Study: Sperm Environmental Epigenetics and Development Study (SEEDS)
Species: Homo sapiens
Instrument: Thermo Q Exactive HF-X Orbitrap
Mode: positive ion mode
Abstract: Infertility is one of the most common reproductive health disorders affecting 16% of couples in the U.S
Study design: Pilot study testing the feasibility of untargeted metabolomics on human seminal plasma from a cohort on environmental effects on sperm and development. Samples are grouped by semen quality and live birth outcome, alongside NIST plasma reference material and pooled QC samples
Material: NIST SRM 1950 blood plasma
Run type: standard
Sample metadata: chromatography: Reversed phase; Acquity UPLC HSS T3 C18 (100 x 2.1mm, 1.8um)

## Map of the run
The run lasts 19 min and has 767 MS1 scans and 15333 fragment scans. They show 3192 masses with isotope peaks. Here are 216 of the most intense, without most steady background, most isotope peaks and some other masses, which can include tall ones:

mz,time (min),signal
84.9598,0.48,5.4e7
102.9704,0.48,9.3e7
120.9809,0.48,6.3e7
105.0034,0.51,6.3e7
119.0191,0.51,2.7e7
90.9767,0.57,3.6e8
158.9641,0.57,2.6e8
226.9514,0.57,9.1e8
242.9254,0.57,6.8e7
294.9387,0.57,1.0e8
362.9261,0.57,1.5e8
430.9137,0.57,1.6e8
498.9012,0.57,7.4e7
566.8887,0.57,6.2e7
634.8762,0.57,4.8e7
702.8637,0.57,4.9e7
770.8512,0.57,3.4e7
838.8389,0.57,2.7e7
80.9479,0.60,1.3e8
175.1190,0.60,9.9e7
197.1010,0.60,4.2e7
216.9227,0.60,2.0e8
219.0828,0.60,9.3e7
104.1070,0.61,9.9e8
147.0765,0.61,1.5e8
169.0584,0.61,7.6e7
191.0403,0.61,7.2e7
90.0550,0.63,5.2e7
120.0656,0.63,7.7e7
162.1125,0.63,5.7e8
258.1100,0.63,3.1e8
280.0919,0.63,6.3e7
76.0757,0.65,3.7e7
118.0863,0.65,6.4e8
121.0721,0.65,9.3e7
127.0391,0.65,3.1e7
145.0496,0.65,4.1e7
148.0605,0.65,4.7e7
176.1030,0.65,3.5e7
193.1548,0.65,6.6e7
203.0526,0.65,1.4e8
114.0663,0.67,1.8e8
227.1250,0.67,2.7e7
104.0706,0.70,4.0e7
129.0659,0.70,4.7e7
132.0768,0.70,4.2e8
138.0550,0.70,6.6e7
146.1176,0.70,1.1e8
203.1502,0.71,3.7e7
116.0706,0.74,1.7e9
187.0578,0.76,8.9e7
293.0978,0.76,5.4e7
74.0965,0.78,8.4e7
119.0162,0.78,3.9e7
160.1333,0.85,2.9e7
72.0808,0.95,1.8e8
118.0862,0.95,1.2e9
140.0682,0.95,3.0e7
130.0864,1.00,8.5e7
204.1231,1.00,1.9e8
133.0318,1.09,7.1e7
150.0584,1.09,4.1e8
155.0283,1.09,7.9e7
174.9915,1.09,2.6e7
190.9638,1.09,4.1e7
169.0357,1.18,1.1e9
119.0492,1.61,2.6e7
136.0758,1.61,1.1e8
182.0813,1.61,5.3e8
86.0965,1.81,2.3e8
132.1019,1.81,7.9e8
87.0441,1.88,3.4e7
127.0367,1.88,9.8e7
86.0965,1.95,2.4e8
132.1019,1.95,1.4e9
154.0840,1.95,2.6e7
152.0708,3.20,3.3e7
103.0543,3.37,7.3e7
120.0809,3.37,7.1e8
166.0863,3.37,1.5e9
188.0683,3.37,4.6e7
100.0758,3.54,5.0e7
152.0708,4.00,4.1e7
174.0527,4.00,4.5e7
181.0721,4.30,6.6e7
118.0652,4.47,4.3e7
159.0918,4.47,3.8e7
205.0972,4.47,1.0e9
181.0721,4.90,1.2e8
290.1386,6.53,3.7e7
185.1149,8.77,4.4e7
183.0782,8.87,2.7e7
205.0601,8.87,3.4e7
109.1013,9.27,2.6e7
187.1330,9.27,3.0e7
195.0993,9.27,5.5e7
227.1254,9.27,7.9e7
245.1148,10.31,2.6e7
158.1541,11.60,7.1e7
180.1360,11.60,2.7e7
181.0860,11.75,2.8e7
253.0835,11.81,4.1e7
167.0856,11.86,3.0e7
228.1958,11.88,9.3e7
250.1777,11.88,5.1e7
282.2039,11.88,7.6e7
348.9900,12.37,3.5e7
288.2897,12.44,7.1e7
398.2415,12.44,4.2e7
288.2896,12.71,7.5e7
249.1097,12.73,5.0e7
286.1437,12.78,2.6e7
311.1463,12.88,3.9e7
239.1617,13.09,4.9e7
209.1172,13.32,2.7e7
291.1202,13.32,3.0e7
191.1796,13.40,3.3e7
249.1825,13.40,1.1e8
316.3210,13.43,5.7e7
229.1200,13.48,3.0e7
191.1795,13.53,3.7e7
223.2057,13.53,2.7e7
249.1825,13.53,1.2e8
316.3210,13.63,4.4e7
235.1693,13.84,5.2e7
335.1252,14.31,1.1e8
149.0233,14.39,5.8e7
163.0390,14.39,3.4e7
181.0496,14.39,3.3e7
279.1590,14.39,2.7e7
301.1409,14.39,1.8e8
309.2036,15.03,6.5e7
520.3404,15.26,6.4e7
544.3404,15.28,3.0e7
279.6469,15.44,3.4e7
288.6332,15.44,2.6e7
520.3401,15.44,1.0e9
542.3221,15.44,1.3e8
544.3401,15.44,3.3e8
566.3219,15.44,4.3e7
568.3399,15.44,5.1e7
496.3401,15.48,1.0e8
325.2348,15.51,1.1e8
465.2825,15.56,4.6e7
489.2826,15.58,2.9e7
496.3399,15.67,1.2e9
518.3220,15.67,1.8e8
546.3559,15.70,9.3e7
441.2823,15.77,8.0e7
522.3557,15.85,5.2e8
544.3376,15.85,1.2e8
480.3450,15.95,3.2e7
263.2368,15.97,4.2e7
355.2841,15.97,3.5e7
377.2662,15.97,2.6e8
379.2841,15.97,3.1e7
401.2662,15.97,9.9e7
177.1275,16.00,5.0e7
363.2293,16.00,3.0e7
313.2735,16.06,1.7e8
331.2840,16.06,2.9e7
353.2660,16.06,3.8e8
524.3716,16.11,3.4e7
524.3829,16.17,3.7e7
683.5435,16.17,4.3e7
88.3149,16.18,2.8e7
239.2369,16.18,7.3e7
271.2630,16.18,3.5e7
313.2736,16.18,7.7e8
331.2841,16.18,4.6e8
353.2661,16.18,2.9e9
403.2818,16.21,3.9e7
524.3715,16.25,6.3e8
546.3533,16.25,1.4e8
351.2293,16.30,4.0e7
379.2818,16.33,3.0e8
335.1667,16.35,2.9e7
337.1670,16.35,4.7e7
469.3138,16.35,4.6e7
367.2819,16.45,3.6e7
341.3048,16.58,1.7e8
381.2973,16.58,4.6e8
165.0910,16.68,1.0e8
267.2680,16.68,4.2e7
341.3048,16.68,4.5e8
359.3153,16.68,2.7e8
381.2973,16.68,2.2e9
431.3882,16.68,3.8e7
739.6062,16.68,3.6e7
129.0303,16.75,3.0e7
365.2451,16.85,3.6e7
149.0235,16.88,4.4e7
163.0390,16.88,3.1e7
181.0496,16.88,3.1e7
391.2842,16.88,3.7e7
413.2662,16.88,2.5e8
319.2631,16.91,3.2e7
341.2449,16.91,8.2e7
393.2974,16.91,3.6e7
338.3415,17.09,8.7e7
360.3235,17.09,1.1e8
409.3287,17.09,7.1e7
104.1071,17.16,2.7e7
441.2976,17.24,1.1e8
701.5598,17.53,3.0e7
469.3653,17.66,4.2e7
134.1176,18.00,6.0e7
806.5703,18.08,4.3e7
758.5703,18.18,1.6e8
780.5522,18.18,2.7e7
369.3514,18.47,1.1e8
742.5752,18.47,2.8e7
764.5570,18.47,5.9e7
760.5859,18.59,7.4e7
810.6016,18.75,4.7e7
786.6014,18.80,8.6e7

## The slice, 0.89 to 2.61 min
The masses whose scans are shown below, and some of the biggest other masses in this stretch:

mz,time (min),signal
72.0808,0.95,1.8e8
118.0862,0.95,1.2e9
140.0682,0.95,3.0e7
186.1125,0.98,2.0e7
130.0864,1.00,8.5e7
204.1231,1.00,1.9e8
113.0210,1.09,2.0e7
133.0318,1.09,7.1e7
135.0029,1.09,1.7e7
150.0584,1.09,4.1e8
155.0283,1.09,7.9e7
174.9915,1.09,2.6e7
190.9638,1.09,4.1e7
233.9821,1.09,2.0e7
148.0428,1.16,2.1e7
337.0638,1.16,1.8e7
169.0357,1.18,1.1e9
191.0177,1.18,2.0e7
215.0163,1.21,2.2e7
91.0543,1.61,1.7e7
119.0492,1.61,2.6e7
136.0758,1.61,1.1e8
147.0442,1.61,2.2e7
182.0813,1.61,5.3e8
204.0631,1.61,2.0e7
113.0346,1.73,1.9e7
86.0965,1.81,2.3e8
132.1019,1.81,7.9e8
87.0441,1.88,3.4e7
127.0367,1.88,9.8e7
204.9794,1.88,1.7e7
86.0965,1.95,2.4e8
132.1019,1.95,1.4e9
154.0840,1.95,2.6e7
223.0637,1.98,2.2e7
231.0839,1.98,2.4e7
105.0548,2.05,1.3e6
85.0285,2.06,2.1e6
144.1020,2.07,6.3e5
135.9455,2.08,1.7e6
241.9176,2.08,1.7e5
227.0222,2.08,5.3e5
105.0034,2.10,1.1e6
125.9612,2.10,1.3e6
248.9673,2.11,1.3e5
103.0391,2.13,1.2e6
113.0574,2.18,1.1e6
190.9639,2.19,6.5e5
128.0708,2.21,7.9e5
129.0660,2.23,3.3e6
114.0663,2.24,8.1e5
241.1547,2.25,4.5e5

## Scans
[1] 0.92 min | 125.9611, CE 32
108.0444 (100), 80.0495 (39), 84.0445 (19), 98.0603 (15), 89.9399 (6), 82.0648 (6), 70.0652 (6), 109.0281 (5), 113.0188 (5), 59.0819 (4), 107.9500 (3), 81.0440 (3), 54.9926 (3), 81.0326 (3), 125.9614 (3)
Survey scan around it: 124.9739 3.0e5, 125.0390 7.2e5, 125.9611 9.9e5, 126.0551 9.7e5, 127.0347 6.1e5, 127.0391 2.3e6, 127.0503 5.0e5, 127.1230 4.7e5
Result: Not annotated. The spectrum may be mixed.

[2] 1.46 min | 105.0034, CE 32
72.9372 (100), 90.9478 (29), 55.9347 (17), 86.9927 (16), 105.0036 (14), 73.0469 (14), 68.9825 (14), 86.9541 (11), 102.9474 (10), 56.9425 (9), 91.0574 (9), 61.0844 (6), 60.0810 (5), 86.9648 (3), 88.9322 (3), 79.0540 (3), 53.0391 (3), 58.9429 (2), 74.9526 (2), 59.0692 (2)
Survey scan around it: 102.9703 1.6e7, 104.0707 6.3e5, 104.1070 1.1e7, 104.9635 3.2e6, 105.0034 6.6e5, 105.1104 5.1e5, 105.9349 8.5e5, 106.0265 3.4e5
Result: Reads as inorganic or metal-containing ion. The spectrum may be mixed.

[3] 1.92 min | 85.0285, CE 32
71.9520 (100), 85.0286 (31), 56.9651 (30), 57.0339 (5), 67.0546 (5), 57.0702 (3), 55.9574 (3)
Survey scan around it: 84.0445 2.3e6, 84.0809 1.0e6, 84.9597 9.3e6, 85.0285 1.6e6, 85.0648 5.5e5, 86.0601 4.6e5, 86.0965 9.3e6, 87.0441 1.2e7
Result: Ion formula probably C4H5O2+. Another ion of the same compound would help confirm this. The spectrum may be mixed.

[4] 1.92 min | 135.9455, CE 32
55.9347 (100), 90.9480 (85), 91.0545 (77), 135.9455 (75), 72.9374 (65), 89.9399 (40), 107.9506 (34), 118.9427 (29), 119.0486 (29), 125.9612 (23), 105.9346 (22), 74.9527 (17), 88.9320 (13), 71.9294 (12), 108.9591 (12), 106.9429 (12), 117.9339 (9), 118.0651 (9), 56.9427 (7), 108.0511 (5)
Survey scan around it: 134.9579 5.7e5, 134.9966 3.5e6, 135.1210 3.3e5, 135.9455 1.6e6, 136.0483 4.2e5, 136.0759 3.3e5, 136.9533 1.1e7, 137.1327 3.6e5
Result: Reads as inorganic or metal-containing ion. The spectrum may be mixed.

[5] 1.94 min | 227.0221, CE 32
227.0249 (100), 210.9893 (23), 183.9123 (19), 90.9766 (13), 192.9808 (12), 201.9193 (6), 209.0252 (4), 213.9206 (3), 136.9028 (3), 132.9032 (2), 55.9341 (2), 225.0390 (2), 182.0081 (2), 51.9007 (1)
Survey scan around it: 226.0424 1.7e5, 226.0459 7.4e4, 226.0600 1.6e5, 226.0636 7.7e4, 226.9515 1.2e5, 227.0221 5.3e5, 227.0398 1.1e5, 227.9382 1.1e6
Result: Reads as inorganic or metal-containing ion.

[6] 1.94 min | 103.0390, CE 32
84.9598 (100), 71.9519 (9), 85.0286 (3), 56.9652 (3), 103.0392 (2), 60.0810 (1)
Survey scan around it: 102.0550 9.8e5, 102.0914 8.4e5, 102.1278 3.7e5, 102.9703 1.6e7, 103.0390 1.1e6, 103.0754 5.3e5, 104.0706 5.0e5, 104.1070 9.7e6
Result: Ion C4H7O3+, likely [M+H]+ of C4H6O3; structure open. Some main peaks are unassigned, so the spectrum may be mixed. The spectrum may be mixed.

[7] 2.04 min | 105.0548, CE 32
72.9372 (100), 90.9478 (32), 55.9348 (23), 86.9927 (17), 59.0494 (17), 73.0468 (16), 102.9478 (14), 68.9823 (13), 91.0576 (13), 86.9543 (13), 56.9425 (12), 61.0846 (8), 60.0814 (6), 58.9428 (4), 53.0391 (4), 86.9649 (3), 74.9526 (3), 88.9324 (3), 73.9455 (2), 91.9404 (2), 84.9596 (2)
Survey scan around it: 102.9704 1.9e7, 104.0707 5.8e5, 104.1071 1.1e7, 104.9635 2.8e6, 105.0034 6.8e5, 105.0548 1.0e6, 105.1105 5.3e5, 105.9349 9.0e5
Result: Ion formula probably C4H9O3+. Some main peaks are unassigned, so the spectrum may be mixed. The spectrum may be mixed.

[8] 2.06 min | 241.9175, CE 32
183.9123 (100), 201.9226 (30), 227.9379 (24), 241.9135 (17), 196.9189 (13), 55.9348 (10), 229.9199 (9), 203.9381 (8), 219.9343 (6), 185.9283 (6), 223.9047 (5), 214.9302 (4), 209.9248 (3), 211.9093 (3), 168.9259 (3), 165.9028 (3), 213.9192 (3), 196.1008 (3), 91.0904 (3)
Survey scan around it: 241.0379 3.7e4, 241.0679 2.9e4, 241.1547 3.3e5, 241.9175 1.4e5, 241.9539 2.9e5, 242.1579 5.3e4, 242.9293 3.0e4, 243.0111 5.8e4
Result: Reads as inorganic or metal-containing ion. The spectrum may be mixed.

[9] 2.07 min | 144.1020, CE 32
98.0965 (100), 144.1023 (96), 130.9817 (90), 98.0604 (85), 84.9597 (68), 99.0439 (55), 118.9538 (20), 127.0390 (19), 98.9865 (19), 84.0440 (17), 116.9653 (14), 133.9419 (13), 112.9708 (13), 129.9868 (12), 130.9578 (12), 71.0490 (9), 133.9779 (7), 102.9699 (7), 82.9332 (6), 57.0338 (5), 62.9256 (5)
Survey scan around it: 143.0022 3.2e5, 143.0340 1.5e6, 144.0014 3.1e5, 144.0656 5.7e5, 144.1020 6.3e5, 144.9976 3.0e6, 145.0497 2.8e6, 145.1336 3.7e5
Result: Composition C7H14NO2+; not identified further. The spectrum may be mixed.

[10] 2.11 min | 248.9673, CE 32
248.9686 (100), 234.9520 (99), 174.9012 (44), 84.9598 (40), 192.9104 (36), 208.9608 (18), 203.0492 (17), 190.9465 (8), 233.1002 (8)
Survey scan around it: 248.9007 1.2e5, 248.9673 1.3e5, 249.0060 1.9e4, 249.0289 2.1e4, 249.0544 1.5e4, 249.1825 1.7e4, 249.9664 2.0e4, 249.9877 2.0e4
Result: Reads as inorganic or metal-containing ion. The spectrum may be mixed.

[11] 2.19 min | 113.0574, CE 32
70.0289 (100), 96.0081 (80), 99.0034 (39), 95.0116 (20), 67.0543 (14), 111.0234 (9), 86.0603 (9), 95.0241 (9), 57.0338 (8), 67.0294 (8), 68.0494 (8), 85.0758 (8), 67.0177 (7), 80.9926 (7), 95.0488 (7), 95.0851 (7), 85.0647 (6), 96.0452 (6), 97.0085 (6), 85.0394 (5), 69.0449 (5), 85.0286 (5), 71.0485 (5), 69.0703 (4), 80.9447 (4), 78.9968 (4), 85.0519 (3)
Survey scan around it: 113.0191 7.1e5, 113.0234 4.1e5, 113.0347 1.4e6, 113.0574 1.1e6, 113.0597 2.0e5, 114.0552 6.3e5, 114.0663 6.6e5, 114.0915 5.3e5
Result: By mass alone: 95.0488 C6H7O+, 85.0394 C3H5N2O+, 70.0289 C3H4NO+, 69.0449 C3H5N2+, 68.0494 C4H6N+, 67.0294 C3H3N2+, 67.0177 C4H3O+, 57.0338 C3H5O+. The spectrum may be mixed.

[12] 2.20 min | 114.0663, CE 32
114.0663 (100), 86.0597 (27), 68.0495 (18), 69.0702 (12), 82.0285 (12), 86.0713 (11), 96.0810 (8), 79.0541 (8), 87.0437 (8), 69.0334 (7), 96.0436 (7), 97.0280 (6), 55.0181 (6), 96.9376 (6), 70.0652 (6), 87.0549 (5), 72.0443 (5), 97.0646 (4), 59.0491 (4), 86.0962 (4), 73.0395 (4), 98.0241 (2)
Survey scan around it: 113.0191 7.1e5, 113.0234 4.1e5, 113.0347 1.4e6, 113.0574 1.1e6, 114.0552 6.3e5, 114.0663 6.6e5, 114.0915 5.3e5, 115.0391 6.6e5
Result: Composition C4H8N3O+; not identified further. The spectrum may be mixed.

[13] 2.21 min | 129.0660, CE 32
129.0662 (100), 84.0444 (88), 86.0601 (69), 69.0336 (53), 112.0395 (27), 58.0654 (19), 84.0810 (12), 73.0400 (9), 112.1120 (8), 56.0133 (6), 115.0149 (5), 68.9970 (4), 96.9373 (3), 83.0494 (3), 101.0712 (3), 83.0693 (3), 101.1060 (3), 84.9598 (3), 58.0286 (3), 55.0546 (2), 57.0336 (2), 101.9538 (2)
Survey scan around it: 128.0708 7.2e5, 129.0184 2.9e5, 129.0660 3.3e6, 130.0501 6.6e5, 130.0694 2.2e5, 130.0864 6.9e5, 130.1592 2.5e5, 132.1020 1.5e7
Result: [M+H]+ of 5,6-dihydro thymine (C5H8N2O2); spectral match. O=C1NCC(C)C(=O)N1.
Peak formulas, by exact mass: 129.0662: precursor | 112.0395: C5H6NO2+ | 101.0712: C4H9N2O+ | 86.0601: C4H8NO+ | 84.0444: C4H6NO+ | 73.0400: C2H5N2O+ | 69.0336: C4H5O+ | 58.0654: C3H8N+ | 56.0133: C2H2NO+

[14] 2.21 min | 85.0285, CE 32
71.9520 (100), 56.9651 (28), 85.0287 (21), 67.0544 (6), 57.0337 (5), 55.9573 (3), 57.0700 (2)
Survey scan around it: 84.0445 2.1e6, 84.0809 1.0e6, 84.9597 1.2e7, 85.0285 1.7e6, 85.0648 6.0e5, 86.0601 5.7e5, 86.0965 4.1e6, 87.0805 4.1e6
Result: Composition C4H5O2+; not identified further. Another ion of the same compound would help confirm this. The spectrum may be mixed.

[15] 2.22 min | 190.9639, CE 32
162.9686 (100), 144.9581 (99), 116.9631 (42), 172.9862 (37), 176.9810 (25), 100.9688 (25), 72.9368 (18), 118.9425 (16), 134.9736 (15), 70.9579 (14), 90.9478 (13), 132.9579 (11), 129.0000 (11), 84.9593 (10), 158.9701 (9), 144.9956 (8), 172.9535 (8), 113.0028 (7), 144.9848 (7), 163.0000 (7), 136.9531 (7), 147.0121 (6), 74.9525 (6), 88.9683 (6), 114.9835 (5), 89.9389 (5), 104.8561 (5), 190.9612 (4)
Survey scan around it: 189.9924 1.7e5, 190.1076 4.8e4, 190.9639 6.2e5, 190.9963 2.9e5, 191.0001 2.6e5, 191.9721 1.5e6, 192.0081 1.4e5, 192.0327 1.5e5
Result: Reads as inorganic or metal-containing ion. The spectrum may be mixed.

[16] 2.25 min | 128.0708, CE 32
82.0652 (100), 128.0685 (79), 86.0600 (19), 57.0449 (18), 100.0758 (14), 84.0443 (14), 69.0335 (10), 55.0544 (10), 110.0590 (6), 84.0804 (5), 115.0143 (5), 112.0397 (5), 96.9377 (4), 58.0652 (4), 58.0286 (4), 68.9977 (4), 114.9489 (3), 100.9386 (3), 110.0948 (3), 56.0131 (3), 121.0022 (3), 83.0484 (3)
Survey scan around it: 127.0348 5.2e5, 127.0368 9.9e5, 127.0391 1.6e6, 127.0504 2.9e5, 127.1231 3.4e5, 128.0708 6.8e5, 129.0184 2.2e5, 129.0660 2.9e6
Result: Neutral losses: CH2O2 to 82.0652. Formula candidates: C6H10NO2+, score 0.91. The first would be C6H9NO2 as [M+H]+. If C6H10NO2+: peaks explained: 112.0397 C5H6NO2+, 100.0758 C5H10NO+, 86.0600 C4H8NO+, 84.0804 C5H10N+, 84.0443 C4H6NO+, 82.0652 C5H8N+, 69.0335 C4H5O+, 55.0544 C4H7+. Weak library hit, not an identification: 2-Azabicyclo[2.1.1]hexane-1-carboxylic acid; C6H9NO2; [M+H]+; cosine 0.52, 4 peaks. The spectrum may be mixed.

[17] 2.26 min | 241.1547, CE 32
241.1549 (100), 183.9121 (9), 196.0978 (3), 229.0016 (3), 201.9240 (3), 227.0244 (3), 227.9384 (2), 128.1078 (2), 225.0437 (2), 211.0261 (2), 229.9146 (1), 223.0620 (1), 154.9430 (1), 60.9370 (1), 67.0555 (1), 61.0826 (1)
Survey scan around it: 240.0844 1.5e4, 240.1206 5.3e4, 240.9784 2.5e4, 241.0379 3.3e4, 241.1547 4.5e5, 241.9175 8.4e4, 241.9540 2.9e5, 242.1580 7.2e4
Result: Ion formula probably C12H21N2O3+. A better scan would help confirm this.

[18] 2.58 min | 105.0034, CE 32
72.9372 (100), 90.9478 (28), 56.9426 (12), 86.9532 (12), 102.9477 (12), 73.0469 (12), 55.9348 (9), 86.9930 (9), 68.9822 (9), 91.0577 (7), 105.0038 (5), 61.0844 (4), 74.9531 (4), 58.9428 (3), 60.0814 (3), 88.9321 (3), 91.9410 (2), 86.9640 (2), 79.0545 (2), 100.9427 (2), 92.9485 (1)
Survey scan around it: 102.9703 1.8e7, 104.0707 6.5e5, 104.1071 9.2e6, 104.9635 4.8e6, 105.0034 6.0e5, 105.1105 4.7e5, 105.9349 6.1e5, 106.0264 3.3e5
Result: Reads as inorganic or metal-containing ion. The spectrum may be mixed.

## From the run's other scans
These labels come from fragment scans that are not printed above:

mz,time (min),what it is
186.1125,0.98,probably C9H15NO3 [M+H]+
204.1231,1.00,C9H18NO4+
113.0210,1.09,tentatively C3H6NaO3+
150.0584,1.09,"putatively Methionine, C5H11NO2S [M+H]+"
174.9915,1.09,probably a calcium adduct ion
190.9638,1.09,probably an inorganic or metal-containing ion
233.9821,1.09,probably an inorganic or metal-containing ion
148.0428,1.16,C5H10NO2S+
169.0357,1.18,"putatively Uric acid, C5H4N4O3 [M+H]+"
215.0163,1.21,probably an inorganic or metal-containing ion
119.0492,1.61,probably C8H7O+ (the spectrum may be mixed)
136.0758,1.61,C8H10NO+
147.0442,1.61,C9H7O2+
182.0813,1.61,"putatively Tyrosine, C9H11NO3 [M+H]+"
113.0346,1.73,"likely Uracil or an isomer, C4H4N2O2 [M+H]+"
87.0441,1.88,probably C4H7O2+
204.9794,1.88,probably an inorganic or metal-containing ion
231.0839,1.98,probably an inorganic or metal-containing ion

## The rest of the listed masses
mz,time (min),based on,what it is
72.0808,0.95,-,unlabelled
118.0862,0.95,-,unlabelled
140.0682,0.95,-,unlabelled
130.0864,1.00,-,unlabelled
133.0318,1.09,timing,probably [M+H-NH3]+ of the molecule that gives 150.0584 (putatively Methionine)
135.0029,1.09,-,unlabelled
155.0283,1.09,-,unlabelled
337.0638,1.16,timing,probably [2M+H]+ of the molecule that gives 169.0357 (putatively Uric acid)
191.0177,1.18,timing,probably [M+Na]+ of the molecule that gives 169.0357 (putatively Uric acid)
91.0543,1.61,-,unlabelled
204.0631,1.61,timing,probably [M+Na]+ of the molecule that gives 182.0813 (putatively Tyrosine)
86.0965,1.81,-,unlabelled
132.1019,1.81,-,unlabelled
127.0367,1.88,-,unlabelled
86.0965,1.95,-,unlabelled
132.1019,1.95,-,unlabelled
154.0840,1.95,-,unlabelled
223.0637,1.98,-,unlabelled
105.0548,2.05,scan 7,tentatively C4H9O3+ (the spectrum may be mixed)
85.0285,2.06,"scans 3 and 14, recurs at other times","tentatively C4H5O2+ (the spectrum may be mixed) (perhaps background, or a peak's tail)"
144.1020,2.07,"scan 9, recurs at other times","probably C7H14NO2+ (the spectrum may be mixed) (perhaps background, or a peak's tail)"
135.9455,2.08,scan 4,probably an inorganic or metal-containing ion
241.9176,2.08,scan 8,probably an inorganic or metal-containing ion
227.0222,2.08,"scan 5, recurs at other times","probably an inorganic or metal-containing ion (perhaps background, or a peak's tail)"
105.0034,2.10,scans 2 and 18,probably an inorganic or metal-containing ion
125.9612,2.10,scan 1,unlabelled
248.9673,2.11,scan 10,probably an inorganic or metal-containing ion
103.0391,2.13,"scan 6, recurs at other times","probably C4H6O3 [M+H]+ (the spectrum may be mixed) (perhaps background, or a peak's tail)"
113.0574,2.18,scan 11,unlabelled
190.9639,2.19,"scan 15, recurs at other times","probably an inorganic or metal-containing ion (perhaps background, or a peak's tail)"
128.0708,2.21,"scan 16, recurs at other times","unlabelled (perhaps background, or a peak's tail)"
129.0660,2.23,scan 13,"putatively 5,6-dihydro thymine, C5H8N2O2 [M+H]+"
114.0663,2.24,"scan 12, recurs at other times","probably C4H8N3O+ (the spectrum may be mixed) (perhaps background, or a peak's tail)"
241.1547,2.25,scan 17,tentatively C12H21N2O3+

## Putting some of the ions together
- At 1.09 min, 2 masses probably come from one molecule, putatively Methionine (C5H11NO2S): 150.0584 [M+H]+ and 133.0318 [M+H-NH3]+.
- At 1.18 min, 3 masses probably come from one molecule, putatively Uric acid (C5H4N4O3): 169.0357 [M+H]+, 191.0177 [M+Na]+ and 337.0638 [2M+H]+.
- At 1.61 min, 2 masses probably come from one molecule, putatively Tyrosine (C9H11NO3): 182.0813 [M+H]+ and 204.0631 [M+Na]+.